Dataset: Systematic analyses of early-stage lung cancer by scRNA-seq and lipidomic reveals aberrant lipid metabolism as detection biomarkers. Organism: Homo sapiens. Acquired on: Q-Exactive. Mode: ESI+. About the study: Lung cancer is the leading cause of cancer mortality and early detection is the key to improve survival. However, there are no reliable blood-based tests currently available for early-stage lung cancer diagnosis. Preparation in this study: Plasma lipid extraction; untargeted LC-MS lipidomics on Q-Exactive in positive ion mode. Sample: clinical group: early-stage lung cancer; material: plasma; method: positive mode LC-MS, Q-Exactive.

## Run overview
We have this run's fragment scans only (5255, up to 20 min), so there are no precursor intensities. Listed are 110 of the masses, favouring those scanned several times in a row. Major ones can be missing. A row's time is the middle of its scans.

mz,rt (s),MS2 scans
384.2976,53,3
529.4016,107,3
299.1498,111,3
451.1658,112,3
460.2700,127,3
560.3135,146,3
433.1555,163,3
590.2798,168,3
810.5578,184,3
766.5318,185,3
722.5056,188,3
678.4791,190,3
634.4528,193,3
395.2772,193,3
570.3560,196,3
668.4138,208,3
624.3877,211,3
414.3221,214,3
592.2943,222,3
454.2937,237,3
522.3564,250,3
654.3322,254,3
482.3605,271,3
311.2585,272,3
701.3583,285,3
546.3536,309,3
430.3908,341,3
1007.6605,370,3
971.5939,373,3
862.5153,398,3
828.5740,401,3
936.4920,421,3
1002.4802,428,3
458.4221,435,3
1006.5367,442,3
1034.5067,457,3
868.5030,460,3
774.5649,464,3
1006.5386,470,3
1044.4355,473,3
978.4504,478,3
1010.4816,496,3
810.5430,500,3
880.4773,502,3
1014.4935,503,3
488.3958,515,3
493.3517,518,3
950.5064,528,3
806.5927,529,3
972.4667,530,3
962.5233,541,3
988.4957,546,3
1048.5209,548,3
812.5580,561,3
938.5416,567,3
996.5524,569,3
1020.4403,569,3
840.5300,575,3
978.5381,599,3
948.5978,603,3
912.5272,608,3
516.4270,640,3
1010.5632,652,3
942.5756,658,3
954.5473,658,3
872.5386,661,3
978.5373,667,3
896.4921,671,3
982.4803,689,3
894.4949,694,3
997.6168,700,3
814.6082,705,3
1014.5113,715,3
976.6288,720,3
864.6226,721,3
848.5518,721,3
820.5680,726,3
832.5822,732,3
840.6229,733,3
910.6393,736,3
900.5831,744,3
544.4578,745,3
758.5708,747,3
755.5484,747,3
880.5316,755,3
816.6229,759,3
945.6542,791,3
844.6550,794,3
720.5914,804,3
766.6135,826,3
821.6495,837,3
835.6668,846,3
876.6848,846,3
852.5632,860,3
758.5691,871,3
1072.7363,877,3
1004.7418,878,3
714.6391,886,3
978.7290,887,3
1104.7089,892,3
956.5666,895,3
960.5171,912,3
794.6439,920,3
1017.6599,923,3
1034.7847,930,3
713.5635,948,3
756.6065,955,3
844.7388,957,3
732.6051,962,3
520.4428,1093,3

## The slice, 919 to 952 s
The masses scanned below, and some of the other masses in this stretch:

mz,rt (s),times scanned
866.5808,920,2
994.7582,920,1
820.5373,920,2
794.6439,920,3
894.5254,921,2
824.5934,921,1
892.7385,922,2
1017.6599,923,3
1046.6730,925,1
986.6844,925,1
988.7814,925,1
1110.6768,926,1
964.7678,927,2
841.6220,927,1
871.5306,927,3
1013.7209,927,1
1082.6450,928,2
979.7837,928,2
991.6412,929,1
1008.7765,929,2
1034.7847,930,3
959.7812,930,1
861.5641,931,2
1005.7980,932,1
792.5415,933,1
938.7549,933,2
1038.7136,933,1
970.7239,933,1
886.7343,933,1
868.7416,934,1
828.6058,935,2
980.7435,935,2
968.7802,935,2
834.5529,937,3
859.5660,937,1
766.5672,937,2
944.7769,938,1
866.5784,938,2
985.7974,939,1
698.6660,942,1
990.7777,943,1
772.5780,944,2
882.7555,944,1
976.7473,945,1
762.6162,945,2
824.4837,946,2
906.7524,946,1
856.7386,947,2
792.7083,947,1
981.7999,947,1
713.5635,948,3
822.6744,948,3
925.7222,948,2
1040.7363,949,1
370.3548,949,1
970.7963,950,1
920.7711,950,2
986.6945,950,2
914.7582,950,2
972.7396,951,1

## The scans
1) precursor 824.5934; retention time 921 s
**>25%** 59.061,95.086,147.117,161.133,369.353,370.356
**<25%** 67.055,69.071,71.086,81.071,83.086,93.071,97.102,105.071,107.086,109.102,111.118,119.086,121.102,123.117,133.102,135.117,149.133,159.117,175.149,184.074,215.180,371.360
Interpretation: By mass alone: 161.133 C12H17+, 159.117 C12H15+, 149.133 C11H17+, 147.117 C11H15+, 135.117 C10H15+, 133.102 C10H13+, 123.117 C9H15+, 121.102 C9H13+, 119.086 C9H11+, 111.118 C8H15+, 109.102 C8H13+, 107.086 C8H11+, 105.071 C8H9+, 97.102 C7H13+, 95.086 C7H11+, 93.071 C7H9+, 83.086 C6H11+, 81.071 C6H9+, 71.086 C5H11+, 69.071 C5H9+, 67.055 C5H7+, 59.061 C2H7N2+.

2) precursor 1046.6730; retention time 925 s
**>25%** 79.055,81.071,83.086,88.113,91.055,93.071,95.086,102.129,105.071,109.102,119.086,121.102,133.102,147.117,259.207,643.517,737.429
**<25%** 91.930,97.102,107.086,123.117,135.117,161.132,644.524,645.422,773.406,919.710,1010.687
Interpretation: By mass alone: 147.117 C11H15+, 135.117 C10H15+, 133.102 C10H13+, 123.117 C9H15+, 121.102 C9H13+, 119.086 C9H11+, 109.102 C8H13+, 107.086 C8H11+, 105.071 C8H9+, 102.129 C6H16N+, 97.102 C7H13+, 95.086 C7H11+, 93.071 C7H9+, 91.055 C7H7+, 88.113 C5H14N+, 83.086 C6H11+, 81.071 C6H9+, 79.055 C6H7+. Often a marker: 91.055 (benzyl or tropylium); isomers are possible.

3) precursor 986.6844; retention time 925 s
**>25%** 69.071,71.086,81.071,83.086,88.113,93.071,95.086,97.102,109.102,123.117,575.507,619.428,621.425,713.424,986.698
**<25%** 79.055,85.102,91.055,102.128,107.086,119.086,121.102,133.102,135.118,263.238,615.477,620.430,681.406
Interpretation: By mass alone: 135.118 C10H15+, 133.102 C10H13+, 123.117 C9H15+, 121.102 C9H13+, 119.086 C9H11+, 109.102 C8H13+, 107.086 C8H11+, 102.128 C6H16N+, 97.102 C7H13+, 95.086 C7H11+, 93.071 C7H9+, 91.055 C7H7+, 88.113 C5H14N+, 85.102 C6H13+, 83.086 C6H11+, 81.071 C6H9+, 79.055 C6H7+, 71.086 C5H11+, 69.071 C5H9+. Often a marker: 91.055 (benzyl or tropylium); isomers are possible.

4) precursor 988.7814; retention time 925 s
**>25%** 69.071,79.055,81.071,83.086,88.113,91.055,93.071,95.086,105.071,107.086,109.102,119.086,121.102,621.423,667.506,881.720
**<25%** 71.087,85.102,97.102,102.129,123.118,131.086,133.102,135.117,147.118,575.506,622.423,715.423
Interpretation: By mass alone: 147.118 C11H15+, 135.117 C10H15+, 133.102 C10H13+, 131.086 C10H11+, 123.118 C9H15+, 121.102 C9H13+, 119.086 C9H11+, 109.102 C8H13+, 107.086 C8H11+, 105.071 C8H9+, 102.129 C6H16N+, 97.102 C7H13+, 95.086 C7H11+, 93.071 C7H9+, 91.055 C7H7+, 88.113 C5H14N+, 85.102 C6H13+, 83.086 C6H11+, 81.071 C6H9+, 79.055 C6H7+, 71.087 C5H11+, 69.071 C5H9+. Often a marker: 91.055 (benzyl or tropylium); isomers are possible.

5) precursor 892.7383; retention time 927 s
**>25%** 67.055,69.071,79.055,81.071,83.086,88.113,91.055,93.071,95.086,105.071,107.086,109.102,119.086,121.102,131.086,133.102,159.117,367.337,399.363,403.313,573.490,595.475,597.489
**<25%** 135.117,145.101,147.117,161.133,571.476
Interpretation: Ion formula C57H98NO6+; adduct and structure open. Estimated probability 0.97. Likely class: Glycerolipids.
Peak assignments:
  m/z 67.055 C5H7+
  m/z 69.071 C5H9+
  m/z 79.055 C6H7+
  m/z 81.071 C6H9+
  m/z 83.086 C6H11+
  m/z 91.055 C7H7+
  m/z 93.071 C7H9+
  m/z 95.086 C7H11+
  m/z 105.071 C8H9+
  m/z 107.086 C8H11+
  m/z 109.102 C8H13+
  m/z 119.086 C9H11+
  m/z 121.102 C9H13+
  m/z 131.086 C10H11+
  m/z 133.102 C10H13+
  m/z 135.117 C10H15+
  m/z 145.101 C11H13+
  m/z 147.117 C11H15+
  m/z 159.117 C12H15+
  m/z 161.133 C12H17+
  m/z 367.337 C27H43+
  m/z 399.363 C28H47O+
  m/z 403.313 C25H41NO3+•
  m/z 571.476 C37H63O4+
  m/z 573.490 C37H65O4+
  m/z 595.475 C39H63O4+
  m/z 597.489 C39H65O4+

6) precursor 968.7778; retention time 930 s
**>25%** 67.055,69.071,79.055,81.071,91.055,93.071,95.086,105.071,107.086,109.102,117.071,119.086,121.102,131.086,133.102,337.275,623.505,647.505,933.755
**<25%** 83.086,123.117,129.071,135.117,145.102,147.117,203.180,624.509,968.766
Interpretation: Ion formula C63H102NO6+; adduct and structure open. Estimated probability 0.99. Likely class: Glycerolipids.
Peak assignments:
  m/z 67.055 C5H7+
  m/z 69.071 C5H9+
  m/z 79.055 C6H7+
  m/z 81.071 C6H9+
  m/z 83.086 C6H11+
  m/z 91.055 C7H7+
  m/z 93.071 C7H9+
  m/z 95.086 C7H11+
  m/z 105.071 C8H9+
  m/z 107.086 C8H11+
  m/z 109.102 C8H13+
  m/z 117.071 C9H9+
  m/z 119.086 C9H11+
  m/z 121.102 C9H13+
  m/z 123.117 C9H15+
  m/z 129.071 C10H9+
  m/z 131.086 C10H11+
  m/z 133.102 C10H13+
  m/z 135.117 C10H15+
  m/z 145.102 C11H13+
  m/z 147.117 C11H15+
  m/z 203.180 C15H23+
  m/z 337.275 C21H37O3+
  m/z 623.505 C41H67O4+
  m/z 647.505 C43H67O4+
  m/z 968.766 precursor

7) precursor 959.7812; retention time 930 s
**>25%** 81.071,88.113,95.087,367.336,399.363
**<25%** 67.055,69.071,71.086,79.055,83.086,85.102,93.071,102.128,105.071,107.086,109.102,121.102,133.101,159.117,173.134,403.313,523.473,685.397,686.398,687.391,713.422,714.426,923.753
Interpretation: Ion formula C61H103N2O6+; adduct and structure open. Another ion of the same compound would help confirm this. Estimated probability 0.93.
Peak assignments:
  m/z 67.055 C5H7+
  m/z 69.071 C5H9+
  m/z 71.086 C5H11+
  m/z 79.055 C6H7+
  m/z 81.071 C6H9+
  m/z 83.086 C6H11+
  m/z 85.102 C6H13+
  m/z 88.113 C5H14N+
  m/z 93.071 C7H9+
  m/z 95.087 C7H11+
  m/z 102.128 C6H16N+
  m/z 105.071 C8H9+
  m/z 107.086 C8H11+
  m/z 109.102 C8H13+
  m/z 121.102 C9H13+
  m/z 133.101 C10H13+
  m/z 159.117 C12H15+
  m/z 173.134 C13H17+
  m/z 403.313 C28H39N2+

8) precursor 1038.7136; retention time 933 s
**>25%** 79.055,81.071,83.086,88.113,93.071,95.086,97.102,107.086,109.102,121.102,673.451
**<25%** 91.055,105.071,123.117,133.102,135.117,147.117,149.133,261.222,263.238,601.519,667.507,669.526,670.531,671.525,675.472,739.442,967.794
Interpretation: By mass alone: 149.133 C11H17+, 147.117 C11H15+, 135.117 C10H15+, 133.102 C10H13+, 123.117 C9H15+, 121.102 C9H13+, 109.102 C8H13+, 107.086 C8H11+, 105.071 C8H9+, 97.102 C7H13+, 95.086 C7H11+, 93.071 C7H9+, 91.055 C7H7+, 88.113 C5H14N+, 83.086 C6H11+, 81.071 C6H9+, 79.055 C6H7+. Often a marker: 91.055 (benzyl or tropylium); isomers are possible.

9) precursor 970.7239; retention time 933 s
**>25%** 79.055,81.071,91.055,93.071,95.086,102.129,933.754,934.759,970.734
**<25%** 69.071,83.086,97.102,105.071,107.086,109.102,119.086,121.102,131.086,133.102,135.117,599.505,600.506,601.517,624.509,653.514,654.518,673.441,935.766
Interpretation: Tentative composition C60H101KNO6+. Another ion of the same compound would help confirm this. Estimated probability 0.53.
Peak assignments:
  m/z 69.071 C5H9+
  m/z 79.055 C6H7+
  m/z 81.071 C6H9+
  m/z 83.086 C6H11+
  m/z 91.055 C7H7+
  m/z 93.071 C7H9+
  m/z 95.086 C7H11+
  m/z 97.102 C7H13+
  m/z 102.129 C6H16N+
  m/z 105.071 C8H9+
  m/z 107.086 C8H11+
  m/z 109.102 C8H13+
  m/z 119.086 C9H11+
  m/z 121.102 C9H13+
  m/z 131.086 C10H11+
  m/z 133.102 C10H13+
  m/z 135.117 C10H15+
  m/z 599.505 C39H67O4+
  m/z 601.517 C41H70K+
  m/z 970.734 precursor

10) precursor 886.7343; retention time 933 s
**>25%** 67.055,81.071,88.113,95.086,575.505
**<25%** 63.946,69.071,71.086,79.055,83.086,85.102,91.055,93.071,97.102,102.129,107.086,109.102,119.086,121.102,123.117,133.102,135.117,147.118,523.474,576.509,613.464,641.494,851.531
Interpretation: By mass alone: 135.117 C10H15+, 133.102 C10H13+, 123.117 C9H15+, 121.102 C9H13+, 109.102 C8H13+, 107.086 C8H11+, 102.129 C6H16N+, 97.102 C7H13+, 95.086 C7H11+, 93.071 C7H9+, 88.113 C5H14N+, 85.102 C6H13+, 83.086 C6H11+, 81.071 C6H9+, 79.055 C6H7+, 71.086 C5H11+, 69.071 C5H9+, 67.055 C5H7+.

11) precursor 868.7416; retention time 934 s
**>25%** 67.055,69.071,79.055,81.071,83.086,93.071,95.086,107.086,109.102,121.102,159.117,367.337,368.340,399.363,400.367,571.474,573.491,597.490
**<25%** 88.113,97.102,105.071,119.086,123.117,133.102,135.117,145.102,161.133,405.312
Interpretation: Ion formula C55H98NO6+; adduct and structure open. Estimated probability 0.99. Likely class: Glycerolipids.
Peak assignments:
  m/z 67.055 C5H7+
  m/z 69.071 C5H9+
  m/z 79.055 C6H7+
  m/z 81.071 C6H9+
  m/z 83.086 C6H11+
  m/z 93.071 C7H9+
  m/z 95.086 C7H11+
  m/z 97.102 C7H13+
  m/z 105.071 C8H9+
  m/z 107.086 C8H11+
  m/z 109.102 C8H13+
  m/z 119.086 C9H11+
  m/z 121.102 C9H13+
  m/z 123.117 C9H15+
  m/z 133.102 C10H13+
  m/z 135.117 C10H15+
  m/z 145.102 C11H13+
  m/z 159.117 C12H15+
  m/z 161.133 C12H17+
  m/z 367.337 C27H43+
  m/z 399.363 C28H47O+
  m/z 571.474 C37H63O4+
  m/z 573.491 C37H65O4+
  m/z 597.490 C39H65O4+

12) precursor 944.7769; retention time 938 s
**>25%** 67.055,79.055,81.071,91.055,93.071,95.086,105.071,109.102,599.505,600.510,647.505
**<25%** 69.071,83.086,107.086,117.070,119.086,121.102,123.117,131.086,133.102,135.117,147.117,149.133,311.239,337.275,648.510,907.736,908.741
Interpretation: Lipid: TG 58:10 (C61H98O6, [M+NH4]+).
Peak assignments:
  m/z 67.055 C5H7+
  m/z 69.071 C5H9+
  m/z 79.055 C6H7+
  m/z 81.071 C6H9+
  m/z 83.086 C6H11+
  m/z 91.055 C7H7+
  m/z 93.071 C7H9+
  m/z 95.086 C7H11+
  m/z 105.071 C8H9+
  m/z 107.086 C8H11+
  m/z 109.102 C8H13+
  m/z 117.070 C9H9+
  m/z 119.086 C9H11+
  m/z 121.102 C9H13+
  m/z 123.117 C9H15+
  m/z 131.086 C10H11+
  m/z 133.102 C10H13+
  m/z 135.117 C10H15+
  m/z 147.117 C11H15+
  m/z 149.133 C11H17+
  m/z 311.239 C22H31O+
  m/z 337.275 C21H37O3+
  m/z 599.505 C39H67O4+
  m/z 647.505 C43H67O4+

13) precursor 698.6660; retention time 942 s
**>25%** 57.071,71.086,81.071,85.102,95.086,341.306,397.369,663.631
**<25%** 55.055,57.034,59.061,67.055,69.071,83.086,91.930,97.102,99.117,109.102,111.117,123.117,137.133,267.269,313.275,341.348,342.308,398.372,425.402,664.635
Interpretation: Fragments are those of a diacylglycerol. Mass fits DG 18:0_22:0, C43H84O5, as [M+NH4]+.
Peak assignments:
  m/z 55.055 C4H7+
  m/z 57.034 C3H5O+
  m/z 57.071 C4H9+
  m/z 67.055 C5H7+
  m/z 69.071 C5H9+
  m/z 71.086 C5H11+
  m/z 81.071 C6H9+
  m/z 83.086 C6H11+
  m/z 85.102 C6H13+
  m/z 95.086 C7H11+
  m/z 97.102 C7H13+
  m/z 109.102 C8H13+
  m/z 111.117 C8H15+
  m/z 123.117 C9H15+
  m/z 313.275 C19H37O3+
  m/z 341.306 C21H41O3+
  m/z 397.369 C25H49O3+
  m/z 425.402 C27H53O3+
  m/z 663.631 C43H83O4+ (H2O + NH3 lost)

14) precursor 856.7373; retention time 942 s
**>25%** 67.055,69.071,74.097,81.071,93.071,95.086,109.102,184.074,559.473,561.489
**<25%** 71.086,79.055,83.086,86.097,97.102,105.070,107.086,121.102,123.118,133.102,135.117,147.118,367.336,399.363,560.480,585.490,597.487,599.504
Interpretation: The ion is best explained as C54H98NO6+.
Peak assignments:
  m/z 67.055 C5H7+
  m/z 69.071 C5H9+
  m/z 71.086 C5H11+
  m/z 74.097 C4H12N+
  m/z 79.055 C6H7+
  m/z 81.071 C6H9+
  m/z 83.086 C6H11+
  m/z 86.097 C5H12N+
  m/z 93.071 C7H9+
  m/z 95.086 C7H11+
  m/z 97.102 C7H13+
  m/z 105.070 C8H9+
  m/z 107.086 C8H11+
  m/z 109.102 C8H13+
  m/z 121.102 C9H13+
  m/z 123.118 C9H15+
  m/z 133.102 C10H13+
  m/z 135.117 C10H15+
  m/z 147.118 C11H15+
  m/z 399.363 C28H47O+
  m/z 559.473 C36H63O4+
  m/z 560.480 C36H64O4+•
  m/z 561.489 C36H65O4+
  m/z 585.490 C38H65O4+
  m/z 599.504 C39H67O4+

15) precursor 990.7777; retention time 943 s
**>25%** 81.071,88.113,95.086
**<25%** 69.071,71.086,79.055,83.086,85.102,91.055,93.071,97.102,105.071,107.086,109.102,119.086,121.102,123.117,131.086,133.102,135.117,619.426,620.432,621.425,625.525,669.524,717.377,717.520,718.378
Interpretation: By mass alone: 135.117 C10H15+, 133.102 C10H13+, 131.086 C10H11+, 123.117 C9H15+, 121.102 C9H13+, 119.086 C9H11+, 109.102 C8H13+, 107.086 C8H11+, 105.071 C8H9+, 97.102 C7H13+, 95.086 C7H11+, 93.071 C7H9+, 91.055 C7H7+, 88.113 C5H14N+, 85.102 C6H13+, 83.086 C6H11+, 81.071 C6H9+, 79.055 C6H7+, 71.086 C5H11+, 69.071 C5H9+. Often a marker: 91.055 (benzyl or tropylium); isomers are possible.

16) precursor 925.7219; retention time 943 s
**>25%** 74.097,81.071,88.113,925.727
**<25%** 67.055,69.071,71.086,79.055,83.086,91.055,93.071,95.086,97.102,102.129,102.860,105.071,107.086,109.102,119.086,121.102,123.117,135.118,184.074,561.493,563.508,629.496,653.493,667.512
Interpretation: Ion formula C59H98NaO6+; adduct and structure open. Estimated probability 0.97. Likely class: Glycerolipids.
Peak assignments:
  m/z 67.055 C5H7+
  m/z 69.071 C5H9+
  m/z 71.086 C5H11+
  m/z 79.055 C6H7+
  m/z 81.071 C6H9+
  m/z 83.086 C6H11+
  m/z 91.055 C7H7+
  m/z 93.071 C7H9+
  m/z 95.086 C7H11+
  m/z 97.102 C7H13+
  m/z 105.071 C8H9+
  m/z 107.086 C8H11+
  m/z 109.102 C8H13+
  m/z 119.086 C9H11+
  m/z 121.102 C9H13+
  m/z 123.117 C9H15+
  m/z 135.118 C10H15+
  m/z 653.493 C43H66NaO3+
  m/z 667.512 C44H68NaO3+
  m/z 925.727 precursor

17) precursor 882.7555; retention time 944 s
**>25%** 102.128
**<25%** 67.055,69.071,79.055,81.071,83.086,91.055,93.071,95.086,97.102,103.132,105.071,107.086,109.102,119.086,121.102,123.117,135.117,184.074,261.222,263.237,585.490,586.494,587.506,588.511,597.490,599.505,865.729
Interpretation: Ion formula C56H100NO6+; adduct and structure open. Estimated probability 0.99. Likely class: Glycerolipids.
Peak assignments:
  m/z 67.055 C5H7+
  m/z 69.071 C5H9+
  m/z 79.055 C6H7+
  m/z 81.071 C6H9+
  m/z 83.086 C6H11+
  m/z 91.055 C7H7+
  m/z 93.071 C7H9+
  m/z 95.086 C7H11+
  m/z 107.086 C8H11+
  m/z 109.102 C8H13+
  m/z 121.102 C9H13+
  m/z 135.117 C10H15+
  m/z 585.490 C38H65O4+
  m/z 587.506 C38H67O4+
  m/z 597.490 C39H65O4+
  m/z 599.505 C39H67O4+

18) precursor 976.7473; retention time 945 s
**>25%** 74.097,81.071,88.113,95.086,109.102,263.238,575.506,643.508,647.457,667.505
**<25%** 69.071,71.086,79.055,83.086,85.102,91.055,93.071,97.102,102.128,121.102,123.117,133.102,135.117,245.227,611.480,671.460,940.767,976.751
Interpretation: By mass alone: 135.117 C10H15+, 133.102 C10H13+, 123.117 C9H15+, 121.102 C9H13+, 109.102 C8H13+, 102.128 C6H16N+, 97.102 C7H13+, 95.086 C7H11+, 93.071 C7H9+, 91.055 C7H7+, 88.113 C5H14N+, 85.102 C6H13+, 83.086 C6H11+, 81.071 C6H9+, 79.055 C6H7+, 74.097 C4H12N+, 71.086 C5H11+, 69.071 C5H9+.

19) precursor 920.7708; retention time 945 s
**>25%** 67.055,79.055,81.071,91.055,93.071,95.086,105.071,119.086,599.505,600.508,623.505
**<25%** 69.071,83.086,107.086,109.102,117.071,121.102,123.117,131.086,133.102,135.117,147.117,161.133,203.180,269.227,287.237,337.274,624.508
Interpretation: [M+NH4]+ of TG 56:8, C59H98O6 (rule-based lipid annotation).
Peak assignments:
  m/z 67.055 C5H7+
  m/z 69.071 C5H9+
  m/z 79.055 C6H7+
  m/z 81.071 C6H9+
  m/z 83.086 C6H11+
  m/z 91.055 C7H7+
  m/z 93.071 C7H9+
  m/z 95.086 C7H11+
  m/z 105.071 C8H9+
  m/z 107.086 C8H11+
  m/z 109.102 C8H13+
  m/z 117.071 C9H9+
  m/z 119.086 C9H11+
  m/z 121.102 C9H13+
  m/z 123.117 C9H15+
  m/z 131.086 C10H11+
  m/z 133.102 C10H13+
  m/z 135.117 C10H15+
  m/z 147.117 C11H15+
  m/z 161.133 C12H17+
  m/z 203.180 C15H23+
  m/z 269.227 C20H29+
  m/z 287.237 C20H31O+
  m/z 337.274 C21H37O3+
  m/z 599.505 C39H67O4+
  m/z 623.505 C41H67O4+

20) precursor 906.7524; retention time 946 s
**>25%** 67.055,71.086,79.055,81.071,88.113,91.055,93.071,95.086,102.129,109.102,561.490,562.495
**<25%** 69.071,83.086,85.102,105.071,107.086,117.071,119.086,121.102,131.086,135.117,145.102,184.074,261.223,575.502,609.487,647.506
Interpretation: Ion formula C58H100NO6+; adduct and structure open. Estimated probability 0.99. Likely class: Glycerolipids.
Peak assignments:
  m/z 67.055 C5H7+
  m/z 69.071 C5H9+
  m/z 71.086 C5H11+
  m/z 79.055 C6H7+
  m/z 81.071 C6H9+
  m/z 83.086 C6H11+
  m/z 85.102 C6H13+
  m/z 91.055 C7H7+
  m/z 93.071 C7H9+
  m/z 95.086 C7H11+
  m/z 105.071 C8H9+
  m/z 107.086 C8H11+
  m/z 109.102 C8H13+
  m/z 117.071 C9H9+
  m/z 119.086 C9H11+
  m/z 121.102 C9H13+
  m/z 131.086 C10H11+
  m/z 135.117 C10H15+
  m/z 145.102 C11H13+
  m/z 261.223 C18H29O+
  m/z 561.490 C36H65O4+
  m/z 647.506 C43H67O4+

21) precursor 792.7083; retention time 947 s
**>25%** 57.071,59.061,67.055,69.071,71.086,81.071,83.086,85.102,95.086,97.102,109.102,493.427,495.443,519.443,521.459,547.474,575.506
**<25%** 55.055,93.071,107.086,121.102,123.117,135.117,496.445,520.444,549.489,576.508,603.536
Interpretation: triacylglycerol; TG 46:2; C49H90O6; [M+NH4]+.
Peak assignments:
  m/z 55.055 C4H7+
  m/z 57.071 C4H9+
  m/z 67.055 C5H7+
  m/z 69.071 C5H9+
  m/z 71.086 C5H11+
  m/z 81.071 C6H9+
  m/z 83.086 C6H11+
  m/z 85.102 C6H13+
  m/z 93.071 C7H9+
  m/z 95.086 C7H11+
  m/z 97.102 C7H13+
  m/z 107.086 C8H11+
  m/z 109.102 C8H13+
  m/z 121.102 C9H13+
  m/z 123.117 C9H15+
  m/z 135.117 C10H15+
  m/z 493.427 C31H57O4+
  m/z 495.443 C31H59O4+
  m/z 519.443 C33H59O4+
  m/z 521.459 C33H61O4+
  m/z 547.474 C35H63O4+
  m/z 549.489 C35H65O4+
  m/z 575.506 C37H67O4+
  m/z 603.536 C39H71O4+

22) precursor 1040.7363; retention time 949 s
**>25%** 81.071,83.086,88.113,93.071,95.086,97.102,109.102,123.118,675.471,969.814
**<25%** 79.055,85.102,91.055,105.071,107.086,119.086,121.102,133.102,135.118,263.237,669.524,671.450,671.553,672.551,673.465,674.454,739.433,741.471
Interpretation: By mass alone: 135.118 C10H15+, 133.102 C10H13+, 123.118 C9H15+, 121.102 C9H13+, 119.086 C9H11+, 109.102 C8H13+, 107.086 C8H11+, 105.071 C8H9+, 97.102 C7H13+, 95.086 C7H11+, 93.071 C7H9+, 91.055 C7H7+, 88.113 C5H14N+, 85.102 C6H13+, 83.086 C6H11+, 81.071 C6H9+, 79.055 C6H7+. Often a marker: 91.055 (benzyl or tropylium); isomers are possible.

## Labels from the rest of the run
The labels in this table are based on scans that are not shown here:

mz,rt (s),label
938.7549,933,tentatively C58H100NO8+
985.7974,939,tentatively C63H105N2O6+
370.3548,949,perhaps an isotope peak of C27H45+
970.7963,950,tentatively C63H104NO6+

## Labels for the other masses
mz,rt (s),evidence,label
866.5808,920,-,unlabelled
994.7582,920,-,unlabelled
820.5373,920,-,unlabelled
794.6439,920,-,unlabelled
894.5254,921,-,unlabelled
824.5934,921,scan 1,unlabelled
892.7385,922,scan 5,C57H98NO6+
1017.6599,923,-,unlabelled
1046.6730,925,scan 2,unlabelled
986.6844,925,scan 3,unlabelled
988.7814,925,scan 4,unlabelled
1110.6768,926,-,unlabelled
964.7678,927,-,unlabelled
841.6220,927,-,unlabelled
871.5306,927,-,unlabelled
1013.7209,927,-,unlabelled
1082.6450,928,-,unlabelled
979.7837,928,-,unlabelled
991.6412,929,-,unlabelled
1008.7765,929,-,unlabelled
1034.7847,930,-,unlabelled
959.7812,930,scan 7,probably C61H103N2O6+
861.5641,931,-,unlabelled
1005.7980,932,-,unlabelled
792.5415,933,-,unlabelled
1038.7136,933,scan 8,unlabelled
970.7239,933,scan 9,tentatively C60H101KNO6+
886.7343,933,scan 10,unlabelled
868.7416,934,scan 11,C55H98NO6+
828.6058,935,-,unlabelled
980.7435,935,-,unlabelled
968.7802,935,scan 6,C63H102NO6+
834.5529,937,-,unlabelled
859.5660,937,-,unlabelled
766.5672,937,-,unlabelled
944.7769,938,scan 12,"TG 58:10, C61H98O6 [M+NH4]+"
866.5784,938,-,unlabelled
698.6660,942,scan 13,"DG 18:0_22:0, C43H84O5 [M+NH4]+"
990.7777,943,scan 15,unlabelled
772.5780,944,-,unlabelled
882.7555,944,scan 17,C56H100NO6+
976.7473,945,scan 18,unlabelled
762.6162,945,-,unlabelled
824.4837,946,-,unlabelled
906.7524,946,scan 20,C58H100NO6+
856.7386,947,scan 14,C54H98NO6+
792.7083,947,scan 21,"TG 46:2, C49H90O6 [M+NH4]+"
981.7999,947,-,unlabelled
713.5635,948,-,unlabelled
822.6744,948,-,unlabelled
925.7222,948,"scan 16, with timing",probably [M+Na]+ of the molecule that gives 920.7711 (TG 56:8)
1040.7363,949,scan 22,unlabelled
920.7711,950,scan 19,"TG 56:8, C59H98O6 [M+NH4]+"
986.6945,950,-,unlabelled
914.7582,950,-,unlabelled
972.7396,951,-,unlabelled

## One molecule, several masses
- At 950 s, 2 masses probably come from one molecule, TG 56:8 (C59H98O6): 920.7711 [M+NH4]+ and 925.7222 [M+Na]+.